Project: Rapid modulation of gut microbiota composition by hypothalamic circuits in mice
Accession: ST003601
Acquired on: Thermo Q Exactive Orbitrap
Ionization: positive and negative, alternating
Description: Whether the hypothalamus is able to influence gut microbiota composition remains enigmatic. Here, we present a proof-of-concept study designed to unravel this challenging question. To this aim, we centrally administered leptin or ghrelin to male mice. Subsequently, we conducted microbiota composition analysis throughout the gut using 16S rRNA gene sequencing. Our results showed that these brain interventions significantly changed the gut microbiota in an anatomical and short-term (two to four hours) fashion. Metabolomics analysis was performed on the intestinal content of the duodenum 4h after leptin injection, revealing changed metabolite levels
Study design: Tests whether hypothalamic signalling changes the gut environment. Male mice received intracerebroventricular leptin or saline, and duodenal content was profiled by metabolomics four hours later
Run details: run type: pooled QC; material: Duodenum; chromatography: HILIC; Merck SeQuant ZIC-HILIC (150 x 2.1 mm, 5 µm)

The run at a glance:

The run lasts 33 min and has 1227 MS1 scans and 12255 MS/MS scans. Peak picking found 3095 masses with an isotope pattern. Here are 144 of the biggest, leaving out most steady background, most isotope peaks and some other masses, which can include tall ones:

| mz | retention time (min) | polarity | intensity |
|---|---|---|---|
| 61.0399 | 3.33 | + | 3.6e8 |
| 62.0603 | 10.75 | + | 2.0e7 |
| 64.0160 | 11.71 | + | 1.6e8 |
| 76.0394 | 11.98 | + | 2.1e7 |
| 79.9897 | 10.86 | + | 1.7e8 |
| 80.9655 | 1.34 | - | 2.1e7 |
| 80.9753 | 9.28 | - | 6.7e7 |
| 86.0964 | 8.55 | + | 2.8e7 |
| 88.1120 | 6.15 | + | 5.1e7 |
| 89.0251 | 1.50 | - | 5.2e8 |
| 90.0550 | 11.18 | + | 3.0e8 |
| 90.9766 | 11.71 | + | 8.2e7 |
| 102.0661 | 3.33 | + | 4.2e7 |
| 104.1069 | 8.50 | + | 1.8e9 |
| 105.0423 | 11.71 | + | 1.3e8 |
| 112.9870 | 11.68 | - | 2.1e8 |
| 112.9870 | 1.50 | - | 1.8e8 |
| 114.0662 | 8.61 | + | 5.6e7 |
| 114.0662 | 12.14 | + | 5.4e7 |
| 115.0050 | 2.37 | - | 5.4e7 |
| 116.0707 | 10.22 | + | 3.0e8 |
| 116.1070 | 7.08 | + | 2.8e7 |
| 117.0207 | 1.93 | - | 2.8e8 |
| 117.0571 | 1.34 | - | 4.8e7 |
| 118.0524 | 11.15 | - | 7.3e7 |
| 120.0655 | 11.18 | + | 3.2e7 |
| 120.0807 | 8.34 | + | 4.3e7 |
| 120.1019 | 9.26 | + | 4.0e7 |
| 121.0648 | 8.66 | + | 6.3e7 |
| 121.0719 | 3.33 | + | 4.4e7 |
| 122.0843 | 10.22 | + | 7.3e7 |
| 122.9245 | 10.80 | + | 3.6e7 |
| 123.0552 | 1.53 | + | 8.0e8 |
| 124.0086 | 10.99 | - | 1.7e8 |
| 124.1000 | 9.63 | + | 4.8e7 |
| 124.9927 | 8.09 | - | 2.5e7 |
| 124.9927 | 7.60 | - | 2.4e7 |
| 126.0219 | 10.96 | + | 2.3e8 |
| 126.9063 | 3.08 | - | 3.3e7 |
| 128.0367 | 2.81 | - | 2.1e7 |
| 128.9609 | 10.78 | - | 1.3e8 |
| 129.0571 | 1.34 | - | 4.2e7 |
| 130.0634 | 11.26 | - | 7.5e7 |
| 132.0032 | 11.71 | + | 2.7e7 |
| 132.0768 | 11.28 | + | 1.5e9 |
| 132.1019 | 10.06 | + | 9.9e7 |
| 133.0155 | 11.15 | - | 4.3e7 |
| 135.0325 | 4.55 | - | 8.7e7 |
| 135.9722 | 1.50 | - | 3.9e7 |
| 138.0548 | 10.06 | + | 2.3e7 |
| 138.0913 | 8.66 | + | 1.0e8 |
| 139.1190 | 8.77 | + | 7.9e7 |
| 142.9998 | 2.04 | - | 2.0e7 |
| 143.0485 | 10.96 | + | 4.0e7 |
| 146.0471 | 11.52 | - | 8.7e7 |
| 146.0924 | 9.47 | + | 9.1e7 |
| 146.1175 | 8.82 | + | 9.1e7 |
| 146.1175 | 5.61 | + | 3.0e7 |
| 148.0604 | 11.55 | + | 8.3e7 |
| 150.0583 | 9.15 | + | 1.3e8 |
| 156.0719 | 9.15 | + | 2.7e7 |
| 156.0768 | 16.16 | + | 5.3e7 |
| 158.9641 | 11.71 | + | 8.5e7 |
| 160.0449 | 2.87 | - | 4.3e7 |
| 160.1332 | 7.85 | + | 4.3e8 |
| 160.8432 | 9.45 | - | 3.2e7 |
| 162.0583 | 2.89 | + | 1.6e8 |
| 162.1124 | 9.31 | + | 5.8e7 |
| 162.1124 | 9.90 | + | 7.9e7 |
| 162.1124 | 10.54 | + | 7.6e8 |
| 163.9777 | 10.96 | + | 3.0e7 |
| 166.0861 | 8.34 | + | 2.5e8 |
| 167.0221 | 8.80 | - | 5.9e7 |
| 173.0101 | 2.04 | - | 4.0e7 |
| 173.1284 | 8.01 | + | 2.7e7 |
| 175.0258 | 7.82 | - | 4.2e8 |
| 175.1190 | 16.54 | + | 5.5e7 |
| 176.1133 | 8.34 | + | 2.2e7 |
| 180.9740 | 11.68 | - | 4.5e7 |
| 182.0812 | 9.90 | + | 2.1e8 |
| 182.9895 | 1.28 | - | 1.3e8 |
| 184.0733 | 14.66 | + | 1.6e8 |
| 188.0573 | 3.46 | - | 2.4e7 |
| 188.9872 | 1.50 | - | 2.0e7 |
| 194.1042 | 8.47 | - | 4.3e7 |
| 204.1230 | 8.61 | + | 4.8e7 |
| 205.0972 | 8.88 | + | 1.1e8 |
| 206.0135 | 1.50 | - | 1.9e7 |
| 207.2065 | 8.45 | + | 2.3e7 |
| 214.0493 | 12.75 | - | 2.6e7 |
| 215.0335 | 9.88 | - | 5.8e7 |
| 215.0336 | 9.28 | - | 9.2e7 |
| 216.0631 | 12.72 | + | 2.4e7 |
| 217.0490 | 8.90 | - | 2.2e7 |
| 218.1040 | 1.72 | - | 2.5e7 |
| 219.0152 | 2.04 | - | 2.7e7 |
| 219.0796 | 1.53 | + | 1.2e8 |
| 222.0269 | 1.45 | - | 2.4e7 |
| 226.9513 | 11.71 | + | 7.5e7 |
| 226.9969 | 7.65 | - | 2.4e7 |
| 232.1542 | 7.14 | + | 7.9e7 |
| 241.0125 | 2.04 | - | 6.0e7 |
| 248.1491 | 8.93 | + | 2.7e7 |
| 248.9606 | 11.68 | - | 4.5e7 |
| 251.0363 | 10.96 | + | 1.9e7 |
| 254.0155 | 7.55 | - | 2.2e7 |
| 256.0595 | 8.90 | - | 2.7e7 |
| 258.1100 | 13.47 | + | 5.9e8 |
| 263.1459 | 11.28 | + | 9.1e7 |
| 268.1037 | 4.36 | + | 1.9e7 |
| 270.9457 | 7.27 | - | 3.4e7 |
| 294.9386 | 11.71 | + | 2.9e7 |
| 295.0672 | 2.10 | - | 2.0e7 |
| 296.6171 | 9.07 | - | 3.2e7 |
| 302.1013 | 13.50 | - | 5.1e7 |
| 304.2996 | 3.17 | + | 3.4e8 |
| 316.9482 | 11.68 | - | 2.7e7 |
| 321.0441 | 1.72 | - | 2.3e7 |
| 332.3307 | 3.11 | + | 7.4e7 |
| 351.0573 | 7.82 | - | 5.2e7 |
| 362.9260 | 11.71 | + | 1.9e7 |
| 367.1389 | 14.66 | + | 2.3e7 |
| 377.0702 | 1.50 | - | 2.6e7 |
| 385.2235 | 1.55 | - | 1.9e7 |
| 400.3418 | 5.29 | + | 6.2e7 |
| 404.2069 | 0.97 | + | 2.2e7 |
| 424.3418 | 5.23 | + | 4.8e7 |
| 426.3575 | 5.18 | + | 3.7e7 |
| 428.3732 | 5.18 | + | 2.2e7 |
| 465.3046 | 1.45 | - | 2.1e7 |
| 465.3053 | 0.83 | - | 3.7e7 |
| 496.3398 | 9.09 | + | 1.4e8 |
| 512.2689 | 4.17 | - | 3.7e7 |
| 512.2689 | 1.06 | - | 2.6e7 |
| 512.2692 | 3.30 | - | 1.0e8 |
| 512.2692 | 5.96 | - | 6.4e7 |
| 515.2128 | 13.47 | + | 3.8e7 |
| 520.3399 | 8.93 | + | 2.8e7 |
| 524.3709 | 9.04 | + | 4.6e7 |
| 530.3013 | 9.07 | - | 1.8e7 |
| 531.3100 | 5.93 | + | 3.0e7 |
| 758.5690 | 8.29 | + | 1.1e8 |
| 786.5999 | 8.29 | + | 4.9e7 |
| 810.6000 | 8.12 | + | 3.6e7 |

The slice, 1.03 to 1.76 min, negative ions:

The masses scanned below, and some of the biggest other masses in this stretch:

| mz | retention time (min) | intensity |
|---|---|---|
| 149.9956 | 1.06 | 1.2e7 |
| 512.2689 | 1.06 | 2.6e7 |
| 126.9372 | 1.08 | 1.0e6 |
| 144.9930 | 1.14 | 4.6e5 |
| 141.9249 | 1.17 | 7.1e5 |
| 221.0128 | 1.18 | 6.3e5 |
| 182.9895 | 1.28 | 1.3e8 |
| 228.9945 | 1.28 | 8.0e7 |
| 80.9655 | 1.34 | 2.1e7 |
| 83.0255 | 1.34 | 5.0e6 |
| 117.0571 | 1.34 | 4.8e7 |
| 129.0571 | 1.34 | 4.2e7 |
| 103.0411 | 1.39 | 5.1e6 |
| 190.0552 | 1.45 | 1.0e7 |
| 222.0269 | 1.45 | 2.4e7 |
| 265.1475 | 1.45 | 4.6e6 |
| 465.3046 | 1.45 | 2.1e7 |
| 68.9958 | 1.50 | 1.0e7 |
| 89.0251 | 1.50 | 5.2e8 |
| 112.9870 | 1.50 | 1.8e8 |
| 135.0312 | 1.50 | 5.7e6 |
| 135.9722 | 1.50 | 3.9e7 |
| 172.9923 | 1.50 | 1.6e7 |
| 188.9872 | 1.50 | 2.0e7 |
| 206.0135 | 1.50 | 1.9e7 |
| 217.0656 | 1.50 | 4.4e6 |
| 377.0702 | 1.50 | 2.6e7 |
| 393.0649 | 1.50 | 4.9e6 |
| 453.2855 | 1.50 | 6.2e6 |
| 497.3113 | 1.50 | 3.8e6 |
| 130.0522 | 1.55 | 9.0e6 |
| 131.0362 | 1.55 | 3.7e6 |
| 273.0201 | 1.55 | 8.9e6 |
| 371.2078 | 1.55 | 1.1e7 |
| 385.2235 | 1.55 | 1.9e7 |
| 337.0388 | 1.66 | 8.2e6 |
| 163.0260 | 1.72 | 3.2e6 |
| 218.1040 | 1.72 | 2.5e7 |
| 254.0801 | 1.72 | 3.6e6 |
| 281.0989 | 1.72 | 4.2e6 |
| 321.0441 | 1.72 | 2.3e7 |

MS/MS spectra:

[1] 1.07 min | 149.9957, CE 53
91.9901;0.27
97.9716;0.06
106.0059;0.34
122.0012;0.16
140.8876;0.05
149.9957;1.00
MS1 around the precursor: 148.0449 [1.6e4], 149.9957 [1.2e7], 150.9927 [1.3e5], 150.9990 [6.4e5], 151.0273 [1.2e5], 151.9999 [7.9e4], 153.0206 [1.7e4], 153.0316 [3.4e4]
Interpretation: Tentative composition C3H5NO4P-. Confidence 0.61.
Fragment ions:
  122.0012 C2H5NO3P- loss of CO
  149.9957 precursor

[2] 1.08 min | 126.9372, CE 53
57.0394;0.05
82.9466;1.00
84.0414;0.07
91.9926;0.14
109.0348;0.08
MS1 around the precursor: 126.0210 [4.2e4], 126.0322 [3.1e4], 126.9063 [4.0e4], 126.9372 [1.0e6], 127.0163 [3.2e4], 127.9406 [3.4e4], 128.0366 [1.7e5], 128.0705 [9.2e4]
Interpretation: Likely inorganic or metal-containing ion. This scan alone may not settle the call. Confidence 0.78.

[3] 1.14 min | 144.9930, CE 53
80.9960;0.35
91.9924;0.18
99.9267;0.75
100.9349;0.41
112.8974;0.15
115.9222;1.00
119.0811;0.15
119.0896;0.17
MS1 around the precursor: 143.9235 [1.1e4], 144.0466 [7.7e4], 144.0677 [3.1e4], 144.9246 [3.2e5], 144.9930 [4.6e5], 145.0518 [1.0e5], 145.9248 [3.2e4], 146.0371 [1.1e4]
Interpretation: Likely inorganic or metal-containing ion. Confidence 0.80.

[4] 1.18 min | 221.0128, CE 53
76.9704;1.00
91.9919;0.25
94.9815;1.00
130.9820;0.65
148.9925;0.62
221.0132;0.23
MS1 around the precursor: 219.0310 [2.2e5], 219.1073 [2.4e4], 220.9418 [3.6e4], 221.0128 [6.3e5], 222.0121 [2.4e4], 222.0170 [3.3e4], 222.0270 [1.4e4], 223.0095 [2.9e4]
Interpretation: Likely inorganic or metal-containing ion. Confidence 0.80.

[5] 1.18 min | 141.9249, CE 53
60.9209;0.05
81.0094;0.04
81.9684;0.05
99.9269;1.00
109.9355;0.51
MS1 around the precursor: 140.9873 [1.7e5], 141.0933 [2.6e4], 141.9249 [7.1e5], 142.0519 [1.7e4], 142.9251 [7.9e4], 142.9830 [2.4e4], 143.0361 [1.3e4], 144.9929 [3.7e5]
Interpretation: Likely inorganic or metal-containing ion. This scan alone may not settle the call. Confidence 0.78.

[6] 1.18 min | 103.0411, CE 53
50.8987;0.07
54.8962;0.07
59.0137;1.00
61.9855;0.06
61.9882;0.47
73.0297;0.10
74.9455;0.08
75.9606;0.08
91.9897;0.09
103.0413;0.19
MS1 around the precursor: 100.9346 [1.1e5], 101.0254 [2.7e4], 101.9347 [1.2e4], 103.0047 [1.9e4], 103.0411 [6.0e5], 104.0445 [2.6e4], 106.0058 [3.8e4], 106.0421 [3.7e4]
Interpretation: Losses from the precursor: CH2O to 73.0297. By mass alone: 73.0297 C3H5O2-, 59.0137 C2H3O2-. No confident formula. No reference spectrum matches.

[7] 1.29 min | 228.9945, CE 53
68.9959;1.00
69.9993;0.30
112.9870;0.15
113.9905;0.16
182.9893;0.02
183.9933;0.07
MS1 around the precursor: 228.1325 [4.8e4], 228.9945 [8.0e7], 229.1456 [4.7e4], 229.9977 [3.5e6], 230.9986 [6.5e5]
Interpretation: Ion formula C4H3F6O4-; adduct and structure open. Confidence 0.97. Class: Organooxygen compounds. This scan alone may not settle the call.
Fragment ions:
  68.9959 CF3-

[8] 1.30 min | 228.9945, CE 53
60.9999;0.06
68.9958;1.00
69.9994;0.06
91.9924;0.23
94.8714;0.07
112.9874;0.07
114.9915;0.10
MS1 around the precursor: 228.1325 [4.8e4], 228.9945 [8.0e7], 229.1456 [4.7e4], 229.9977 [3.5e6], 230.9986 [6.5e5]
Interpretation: Ion formula C4H3F6O4-; adduct and structure open. Confidence 0.96. Class: Organooxygen compounds. This scan alone may not settle the call.
Fragment ions:
  68.9958 CF3-

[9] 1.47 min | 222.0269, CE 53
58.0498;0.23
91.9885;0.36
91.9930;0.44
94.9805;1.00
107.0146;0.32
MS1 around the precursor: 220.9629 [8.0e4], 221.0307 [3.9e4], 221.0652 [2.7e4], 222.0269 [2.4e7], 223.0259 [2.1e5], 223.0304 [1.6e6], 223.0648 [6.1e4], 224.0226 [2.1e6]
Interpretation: Ion C7H12NO3S2-, likely [M-H]- of C7H13NO3S2; structure open. Confidence 0.78. Class: Carboxylic acids and derivatives. This scan alone may not settle the call.
Ranked candidates for C7H13NO3S2 [M-H]-:
  39% 2-acetamido-3-(methylsulfanylmethylsulfanyl)propanoic acid, CSCSCC(NC(C)=O)C(=O)O
  3% CCSSCC(NC(C)=O)C(=O)O (in silico)
  58% none of these
Fragment ions:
  94.9805 CH3O3S-

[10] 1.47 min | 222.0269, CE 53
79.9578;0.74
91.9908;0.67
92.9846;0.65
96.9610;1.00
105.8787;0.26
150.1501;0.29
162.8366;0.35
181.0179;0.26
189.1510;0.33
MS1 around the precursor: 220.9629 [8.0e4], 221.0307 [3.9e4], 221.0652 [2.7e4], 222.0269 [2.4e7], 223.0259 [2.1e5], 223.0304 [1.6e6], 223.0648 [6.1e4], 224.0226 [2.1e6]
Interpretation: Likely inorganic or metal-containing ion. Confidence 0.80.

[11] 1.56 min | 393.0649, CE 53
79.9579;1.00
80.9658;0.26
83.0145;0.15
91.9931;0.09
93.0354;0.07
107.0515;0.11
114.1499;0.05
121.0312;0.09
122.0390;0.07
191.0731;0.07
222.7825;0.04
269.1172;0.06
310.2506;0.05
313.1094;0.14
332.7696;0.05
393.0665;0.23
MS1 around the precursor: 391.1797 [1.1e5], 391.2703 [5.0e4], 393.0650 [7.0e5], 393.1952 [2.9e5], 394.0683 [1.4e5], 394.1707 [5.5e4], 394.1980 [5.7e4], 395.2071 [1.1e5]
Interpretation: Ion C18H17O8S-, likely [M-H]- of C18H18O8S; structure open. Confidence 0.98. Class: Furanoid lignans.
Fragment ions:
  80.9658 HO3S-
  83.0145 C4H3O2-
  93.0354 C6H5O-
  313.1094 C18H17O5- loss of SO3
  393.0665 precursor

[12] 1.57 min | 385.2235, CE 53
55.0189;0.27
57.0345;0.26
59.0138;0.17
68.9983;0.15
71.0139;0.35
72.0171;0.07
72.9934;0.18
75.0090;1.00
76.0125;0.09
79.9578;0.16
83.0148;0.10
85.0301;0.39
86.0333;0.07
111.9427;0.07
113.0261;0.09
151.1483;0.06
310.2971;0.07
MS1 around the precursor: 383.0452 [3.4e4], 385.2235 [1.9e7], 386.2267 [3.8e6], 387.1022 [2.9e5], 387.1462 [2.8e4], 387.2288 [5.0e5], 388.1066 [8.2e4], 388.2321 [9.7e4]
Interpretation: Tentative composition C20H33O7-. Confidence 0.67.
Fragment ions:
  55.0189 C3H3O-
  57.0345 C3H5O-
  59.0138 C2H3O2-
  68.9983 C3HO2-
  71.0139 C3H3O2-
  72.9934 C2HO3-
  75.0090 C2H3O3-
  83.0148 C4H3O2-
  85.0301 C4H5O2-

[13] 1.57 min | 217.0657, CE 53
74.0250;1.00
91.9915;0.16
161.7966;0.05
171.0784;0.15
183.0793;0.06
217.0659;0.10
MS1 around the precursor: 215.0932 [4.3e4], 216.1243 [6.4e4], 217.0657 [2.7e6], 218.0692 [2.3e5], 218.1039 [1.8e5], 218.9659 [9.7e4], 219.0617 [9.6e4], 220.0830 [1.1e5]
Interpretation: Ion C8H13N2O3S-, likely [M-H]- of C8H14N2O3S; structure open. Confidence 0.98. Class: Carboxylic acids and derivatives.
Ranked candidates for C8H14N2O3S [M-H]-:
  15% CC1(C)SCNC1C(=O)NCC(=O)O (in silico)
  85% none of these
Fragment ions:
  74.0250 C2H4NO2-
  171.0784 C7H11N2O3- loss of CH2S
  217.0659 precursor

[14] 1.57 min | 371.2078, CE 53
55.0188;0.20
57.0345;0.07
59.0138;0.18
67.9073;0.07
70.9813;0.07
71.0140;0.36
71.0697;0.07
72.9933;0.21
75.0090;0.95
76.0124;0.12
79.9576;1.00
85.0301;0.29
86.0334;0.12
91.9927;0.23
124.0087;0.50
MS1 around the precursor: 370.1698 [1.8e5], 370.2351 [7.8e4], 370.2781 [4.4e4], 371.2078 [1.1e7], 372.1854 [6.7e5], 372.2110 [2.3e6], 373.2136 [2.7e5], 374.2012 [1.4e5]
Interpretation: Tentative composition C19H31O7-. This scan alone may not settle the call. Confidence 0.69.
Fragment ions:
  55.0188 C3H3O-
  57.0345 C3H5O-
  59.0138 C2H3O2-
  71.0140 C3H3O2-
  72.9933 C2HO3-
  75.0090 C2H3O3-
  85.0301 C4H5O2-

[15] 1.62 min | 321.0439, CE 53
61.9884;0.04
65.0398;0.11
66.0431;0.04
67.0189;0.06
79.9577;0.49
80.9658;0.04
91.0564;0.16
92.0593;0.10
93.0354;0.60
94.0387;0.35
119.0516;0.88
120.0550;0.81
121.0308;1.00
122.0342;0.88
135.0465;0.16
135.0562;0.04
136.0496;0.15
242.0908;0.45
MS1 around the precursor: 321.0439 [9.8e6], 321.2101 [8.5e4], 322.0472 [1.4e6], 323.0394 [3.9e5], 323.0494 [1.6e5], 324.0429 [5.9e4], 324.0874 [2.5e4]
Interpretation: Ion C15H13O6S-, likely [M-H]- of C15H14O6S; structure open.

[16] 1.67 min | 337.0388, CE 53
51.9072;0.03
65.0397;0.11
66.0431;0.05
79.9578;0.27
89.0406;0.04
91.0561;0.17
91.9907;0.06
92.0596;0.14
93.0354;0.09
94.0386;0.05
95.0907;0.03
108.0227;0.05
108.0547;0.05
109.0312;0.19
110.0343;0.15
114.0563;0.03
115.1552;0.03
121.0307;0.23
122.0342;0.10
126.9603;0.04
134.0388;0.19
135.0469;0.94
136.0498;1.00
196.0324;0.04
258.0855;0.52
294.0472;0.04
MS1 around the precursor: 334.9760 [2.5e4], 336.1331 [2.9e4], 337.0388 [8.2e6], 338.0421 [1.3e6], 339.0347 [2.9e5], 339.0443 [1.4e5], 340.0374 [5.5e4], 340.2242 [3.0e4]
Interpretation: Ion formula C15H13O7S-; adduct and structure open. This scan alone may not settle the call. Much of the strong signal is not assigned to this ion.

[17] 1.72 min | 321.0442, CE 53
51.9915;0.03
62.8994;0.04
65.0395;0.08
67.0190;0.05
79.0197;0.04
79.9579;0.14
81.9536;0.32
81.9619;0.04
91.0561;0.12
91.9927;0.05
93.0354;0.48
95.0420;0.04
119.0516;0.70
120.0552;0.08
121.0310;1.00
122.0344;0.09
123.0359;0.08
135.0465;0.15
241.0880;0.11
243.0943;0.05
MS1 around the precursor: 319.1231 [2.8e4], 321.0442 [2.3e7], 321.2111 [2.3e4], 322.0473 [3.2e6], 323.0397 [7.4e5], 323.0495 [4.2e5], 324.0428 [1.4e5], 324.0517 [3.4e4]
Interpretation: Ion formula C15H13O6S-; adduct and structure open.

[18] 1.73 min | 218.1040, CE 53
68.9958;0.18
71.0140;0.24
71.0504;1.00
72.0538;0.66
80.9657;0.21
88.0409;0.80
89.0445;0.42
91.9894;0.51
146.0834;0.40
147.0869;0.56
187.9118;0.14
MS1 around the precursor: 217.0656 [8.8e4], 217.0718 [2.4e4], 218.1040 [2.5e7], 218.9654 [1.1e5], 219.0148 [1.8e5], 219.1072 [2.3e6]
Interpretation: Likely pantothenic acid, CC(C)(CO)C(O)C(=O)NCCC(=O)O (C9H17NO5, [M-H]-).

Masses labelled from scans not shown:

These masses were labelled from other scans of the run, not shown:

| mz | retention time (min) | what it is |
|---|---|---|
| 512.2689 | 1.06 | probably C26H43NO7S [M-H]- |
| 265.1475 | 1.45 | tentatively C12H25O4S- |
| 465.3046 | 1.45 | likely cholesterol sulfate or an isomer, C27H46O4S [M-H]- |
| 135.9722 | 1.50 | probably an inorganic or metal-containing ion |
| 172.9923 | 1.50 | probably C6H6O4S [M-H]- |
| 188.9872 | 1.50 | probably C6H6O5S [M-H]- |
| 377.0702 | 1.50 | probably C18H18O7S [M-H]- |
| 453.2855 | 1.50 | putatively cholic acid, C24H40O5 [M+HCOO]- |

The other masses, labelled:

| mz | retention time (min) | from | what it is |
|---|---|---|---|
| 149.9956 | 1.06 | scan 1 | tentatively C3H5NO4P- |
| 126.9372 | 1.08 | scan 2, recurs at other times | probably an inorganic or metal-containing ion (perhaps background, or a peak's tail) |
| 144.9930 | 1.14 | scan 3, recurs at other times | probably an inorganic or metal-containing ion (perhaps background, or a peak's tail) |
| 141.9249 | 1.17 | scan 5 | probably an inorganic or metal-containing ion |
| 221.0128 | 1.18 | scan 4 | probably an inorganic or metal-containing ion |
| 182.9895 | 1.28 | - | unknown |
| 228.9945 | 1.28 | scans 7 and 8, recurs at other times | probably C4H3F6O4- (perhaps background, or a peak's tail) |
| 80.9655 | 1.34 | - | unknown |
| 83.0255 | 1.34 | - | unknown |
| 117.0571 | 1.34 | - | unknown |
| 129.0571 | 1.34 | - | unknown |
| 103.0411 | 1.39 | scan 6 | unknown |
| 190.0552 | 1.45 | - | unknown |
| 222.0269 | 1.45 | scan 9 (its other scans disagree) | probably C7H13NO3S2 [M-H]- |
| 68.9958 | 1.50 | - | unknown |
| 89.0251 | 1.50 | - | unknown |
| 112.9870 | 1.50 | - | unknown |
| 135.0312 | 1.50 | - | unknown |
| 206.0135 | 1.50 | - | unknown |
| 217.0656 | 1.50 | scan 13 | probably C8H14N2O3S [M-H]- |
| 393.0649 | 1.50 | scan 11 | probably C18H18O8S [M-H]- |
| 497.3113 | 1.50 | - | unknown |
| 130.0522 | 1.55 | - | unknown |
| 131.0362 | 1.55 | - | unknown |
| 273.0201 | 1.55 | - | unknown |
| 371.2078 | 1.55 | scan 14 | tentatively C19H31O7- |
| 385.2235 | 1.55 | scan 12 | tentatively C20H33O7- |
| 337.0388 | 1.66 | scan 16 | probably C15H13O7S- (the spectrum may be mixed) |
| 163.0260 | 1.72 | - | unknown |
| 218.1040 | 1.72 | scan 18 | likely pantothenic acid, C9H17NO5 [M-H]- |
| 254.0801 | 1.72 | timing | probably [M+Cl]- of the molecule that gives 218.1040 (likely pantothenic acid) |
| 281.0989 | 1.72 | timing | probably [M+NO3]- of the molecule that gives 218.1040 (likely pantothenic acid) |
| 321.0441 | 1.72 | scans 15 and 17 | probably C15H14O6S [M-H]- |

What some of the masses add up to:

- At 1.72 min, 3 masses probably come from one molecule, likely pantothenic acid (C9H17NO5): 218.1040 [M-H]-, 254.0801 [M+Cl]- and 281.0989 [M+NO3]-.